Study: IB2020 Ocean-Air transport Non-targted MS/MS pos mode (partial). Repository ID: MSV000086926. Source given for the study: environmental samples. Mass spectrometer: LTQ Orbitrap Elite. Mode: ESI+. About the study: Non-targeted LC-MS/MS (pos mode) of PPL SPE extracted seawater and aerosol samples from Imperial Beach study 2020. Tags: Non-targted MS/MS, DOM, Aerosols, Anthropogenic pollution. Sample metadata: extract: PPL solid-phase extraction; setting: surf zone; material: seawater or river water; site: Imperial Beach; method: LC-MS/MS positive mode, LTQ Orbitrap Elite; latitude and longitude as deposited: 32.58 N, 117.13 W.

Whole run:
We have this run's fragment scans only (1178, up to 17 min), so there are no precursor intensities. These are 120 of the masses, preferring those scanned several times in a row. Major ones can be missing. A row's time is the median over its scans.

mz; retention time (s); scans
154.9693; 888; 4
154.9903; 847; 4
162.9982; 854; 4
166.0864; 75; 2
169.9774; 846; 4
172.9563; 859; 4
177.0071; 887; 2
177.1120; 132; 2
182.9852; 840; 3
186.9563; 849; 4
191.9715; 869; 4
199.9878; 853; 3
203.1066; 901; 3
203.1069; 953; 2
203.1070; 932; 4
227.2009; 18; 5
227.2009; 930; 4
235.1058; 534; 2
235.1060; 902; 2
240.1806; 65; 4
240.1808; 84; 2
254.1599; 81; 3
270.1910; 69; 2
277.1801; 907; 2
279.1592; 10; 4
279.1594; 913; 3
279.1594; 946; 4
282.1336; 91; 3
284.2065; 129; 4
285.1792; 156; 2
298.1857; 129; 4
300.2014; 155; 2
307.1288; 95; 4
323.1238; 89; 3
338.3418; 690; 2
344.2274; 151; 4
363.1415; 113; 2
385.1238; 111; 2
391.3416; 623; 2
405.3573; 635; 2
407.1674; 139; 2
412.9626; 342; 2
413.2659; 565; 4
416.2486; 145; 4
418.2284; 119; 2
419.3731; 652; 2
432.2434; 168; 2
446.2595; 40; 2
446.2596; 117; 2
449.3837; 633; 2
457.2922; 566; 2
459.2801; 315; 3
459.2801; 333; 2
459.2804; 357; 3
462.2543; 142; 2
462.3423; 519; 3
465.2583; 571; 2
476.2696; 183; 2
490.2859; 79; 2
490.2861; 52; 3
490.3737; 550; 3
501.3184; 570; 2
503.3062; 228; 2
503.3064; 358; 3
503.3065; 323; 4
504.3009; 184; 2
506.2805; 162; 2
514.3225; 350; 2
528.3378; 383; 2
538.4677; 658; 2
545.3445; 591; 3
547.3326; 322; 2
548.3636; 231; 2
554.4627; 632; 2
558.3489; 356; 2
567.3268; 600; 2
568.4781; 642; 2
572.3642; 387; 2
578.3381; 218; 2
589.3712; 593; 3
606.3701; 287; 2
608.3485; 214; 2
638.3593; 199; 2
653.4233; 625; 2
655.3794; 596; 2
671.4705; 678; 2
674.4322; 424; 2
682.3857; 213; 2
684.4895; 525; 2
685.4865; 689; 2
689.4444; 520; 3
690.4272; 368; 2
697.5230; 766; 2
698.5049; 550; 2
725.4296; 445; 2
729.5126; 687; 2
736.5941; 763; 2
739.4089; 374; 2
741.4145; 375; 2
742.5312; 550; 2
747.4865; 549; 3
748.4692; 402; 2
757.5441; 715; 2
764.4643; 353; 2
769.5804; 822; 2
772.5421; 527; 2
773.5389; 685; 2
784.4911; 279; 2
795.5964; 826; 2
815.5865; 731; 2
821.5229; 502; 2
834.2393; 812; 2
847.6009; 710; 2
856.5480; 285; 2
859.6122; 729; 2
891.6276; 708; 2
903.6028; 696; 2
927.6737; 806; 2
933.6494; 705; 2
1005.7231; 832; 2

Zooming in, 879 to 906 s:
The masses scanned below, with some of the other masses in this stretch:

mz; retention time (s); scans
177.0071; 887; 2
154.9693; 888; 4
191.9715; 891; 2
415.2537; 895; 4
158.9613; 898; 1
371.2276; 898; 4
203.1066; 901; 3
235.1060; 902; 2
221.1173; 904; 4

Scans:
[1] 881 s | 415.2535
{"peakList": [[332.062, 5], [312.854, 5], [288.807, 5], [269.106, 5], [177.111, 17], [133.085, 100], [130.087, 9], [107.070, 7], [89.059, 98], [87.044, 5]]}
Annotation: Nonaethylene glycol, OCCOCCOCCOCCOCCOCCOCCOCCOCCO or a close isomer (C18H38O10, [M+H]+).
Fragment ions:
177.111 C8H17O4+
107.070 C4H11O3+
89.059 C4H9O2+
87.044 C4H7O2+
Possible structures for C18H38O10 [M+H]+ (probability):
Nonaethylene glycol, OCCOCCOCCOCCOCCOCCOCCOCCOCCO: 46%
none of these: 54%

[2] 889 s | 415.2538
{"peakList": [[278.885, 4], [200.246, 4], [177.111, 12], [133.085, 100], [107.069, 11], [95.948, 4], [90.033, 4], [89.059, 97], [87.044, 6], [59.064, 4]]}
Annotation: Nonaethylene glycol, OCCOCCOCCOCCOCCOCCOCCOCCOCCO or a close isomer (C18H38O10, [M+H]+).
Fragment ions:
177.111 C8H17O4+
107.069 C4H11O3+
89.059 C4H9O2+
87.044 C4H7O2+
Possible structures for C18H38O10 [M+H]+ (probability):
Nonaethylene glycol, OCCOCCOCCOCCOCCOCCOCCOCCOCCO: 46%
none of these: 54%

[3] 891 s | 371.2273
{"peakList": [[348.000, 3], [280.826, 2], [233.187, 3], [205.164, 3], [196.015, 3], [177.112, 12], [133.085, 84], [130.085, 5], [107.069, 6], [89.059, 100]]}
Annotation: Octaethylene glycol, OCCOCCOCCOCCOCCOCCOCCOCCO or a close isomer (C16H34O9, [M+H]+).
Fragment ions:
177.112 C8H17O4+ (loss of C8H18O5)
107.069 C4H11O3+
89.059 C4H9O2+
Possible structures for C16H34O9 [M+H]+ (probability):
Octaethylene glycol, OCCOCCOCCOCCOCCOCCOCCOCCO: 46%
none of these: 54%

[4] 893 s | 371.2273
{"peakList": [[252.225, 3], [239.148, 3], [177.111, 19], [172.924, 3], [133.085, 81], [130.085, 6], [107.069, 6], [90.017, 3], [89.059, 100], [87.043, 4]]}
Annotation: Octaethylene glycol, OCCOCCOCCOCCOCCOCCOCCOCCO or a close isomer (C16H34O9, [M+H]+).
Fragment ions:
177.111 C8H17O4+ (loss of C8H18O5)
107.069 C4H11O3+
89.059 C4H9O2+
87.043 C4H7O2+
Possible structures for C16H34O9 [M+H]+ (probability):
Octaethylene glycol, OCCOCCOCCOCCOCCOCCOCCOCCO: 46%
none of these: 54%

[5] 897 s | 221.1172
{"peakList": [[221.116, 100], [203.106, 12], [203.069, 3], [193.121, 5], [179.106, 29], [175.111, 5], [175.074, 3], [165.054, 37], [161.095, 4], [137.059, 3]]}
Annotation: Ion formula C13H17O3+; adduct and structure open.
Fragment ions:
221.116 C13H17O3+ precursor
203.106 C13H15O2+ (loss of H2O)
193.121 C12H17O2+ (loss of CO)
179.106 C11H15O2+ (loss of C2H2O)
175.111 C12H15O+ (loss of CH2O2)
175.074 C11H11O2+ (loss of C2H6O)
165.054 C9H9O3+ (loss of C4H8)
161.095 C11H13O+ (loss of C2H4O2)
137.059 C8H9O2+ (loss of C5H8O)

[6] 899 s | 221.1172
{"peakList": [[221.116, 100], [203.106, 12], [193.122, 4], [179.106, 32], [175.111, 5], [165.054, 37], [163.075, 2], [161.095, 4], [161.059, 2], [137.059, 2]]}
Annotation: Ion formula C13H17O3+; adduct and structure open.
Fragment ions:
221.116 C13H17O3+ precursor
203.106 C13H15O2+ (loss of H2O)
193.122 C12H17O2+ (loss of CO)
179.106 C11H15O2+ (loss of C2H2O)
175.111 C12H15O+ (loss of CH2O2)
165.054 C9H9O3+ (loss of C4H8)
163.075 C10H11O2+ (loss of C3H6O)
161.095 C11H13O+ (loss of C2H4O2)
161.059 C10H9O2+ (loss of C3H8O)
137.059 C8H9O2+ (loss of C5H8O)

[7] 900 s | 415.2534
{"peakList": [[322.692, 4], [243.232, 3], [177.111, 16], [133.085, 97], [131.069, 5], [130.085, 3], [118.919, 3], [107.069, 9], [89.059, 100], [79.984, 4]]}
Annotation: Nonaethylene glycol, OCCOCCOCCOCCOCCOCCOCCOCCOCCO or a close isomer (C18H38O10, [M+H]+).
Fragment ions:
177.111 C8H17O4+
131.069 C6H11O3+
107.069 C4H11O3+
89.059 C4H9O2+
Possible structures for C18H38O10 [M+H]+ (probability):
Nonaethylene glycol, OCCOCCOCCOCCOCCOCCOCCOCCOCCO: 46%
none of these: 54%

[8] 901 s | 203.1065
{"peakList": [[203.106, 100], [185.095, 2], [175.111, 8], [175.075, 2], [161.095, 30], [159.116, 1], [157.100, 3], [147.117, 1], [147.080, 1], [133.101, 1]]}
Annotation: Ion formula C13H15O2+; adduct and structure open.
Fragment ions:
203.106 C13H15O2+ precursor
185.095 C13H13O+ (loss of H2O)
175.111 C12H15O+ (loss of CO)
175.075 C11H11O2+ (loss of C2H4)
161.095 C11H13O+ (loss of C2H2O)
159.116 C12H15+ (loss of CO2)
157.100 C12H13+ (loss of CH2O2)

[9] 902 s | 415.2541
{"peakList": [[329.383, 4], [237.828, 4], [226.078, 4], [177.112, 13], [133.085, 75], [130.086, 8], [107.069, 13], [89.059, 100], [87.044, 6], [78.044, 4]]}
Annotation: Nonaethylene glycol, OCCOCCOCCOCCOCCOCCOCCOCCOCCO or a close isomer (C18H38O10, [M+H]+).
Fragment ions:
177.112 C8H17O4+
107.069 C4H11O3+
89.059 C4H9O2+
87.044 C4H7O2+
Possible structures for C18H38O10 [M+H]+ (probability):
Nonaethylene glycol, OCCOCCOCCOCCOCCOCCOCCOCCOCCO: 45%
none of these: 55%

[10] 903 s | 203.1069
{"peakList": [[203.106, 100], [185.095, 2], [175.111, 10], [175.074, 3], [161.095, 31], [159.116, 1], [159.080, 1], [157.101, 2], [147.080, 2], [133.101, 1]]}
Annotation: Ion formula C13H15O2+; adduct and structure open.
Fragment ions:
203.106 C13H15O2+ precursor
185.095 C13H13O+ (loss of H2O)
175.111 C12H15O+ (loss of CO)
175.074 C11H11O2+ (loss of C2H4)
161.095 C11H13O+ (loss of C2H2O)
157.101 C12H13+ (loss of CH2O2)
147.080 C10H11O+ (loss of C3H4O)

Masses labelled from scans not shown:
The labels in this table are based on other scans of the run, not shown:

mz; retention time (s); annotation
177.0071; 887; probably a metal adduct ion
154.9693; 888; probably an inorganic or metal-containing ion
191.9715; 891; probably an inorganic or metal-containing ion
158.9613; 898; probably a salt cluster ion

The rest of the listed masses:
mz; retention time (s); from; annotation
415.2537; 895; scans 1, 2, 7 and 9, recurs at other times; Nonaethylene glycol or an isomer, C18H38O10 [M+H]+, usually a lab contaminant (perhaps background, or a peak's tail)
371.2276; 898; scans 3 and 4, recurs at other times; Octaethylene glycol or an isomer, C16H34O9 [M+H]+, usually a lab contaminant (perhaps background, or a peak's tail)
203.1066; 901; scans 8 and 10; C13H15O2+
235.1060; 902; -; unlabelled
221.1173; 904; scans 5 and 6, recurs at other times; C13H17O3+ (perhaps background, or a peak's tail)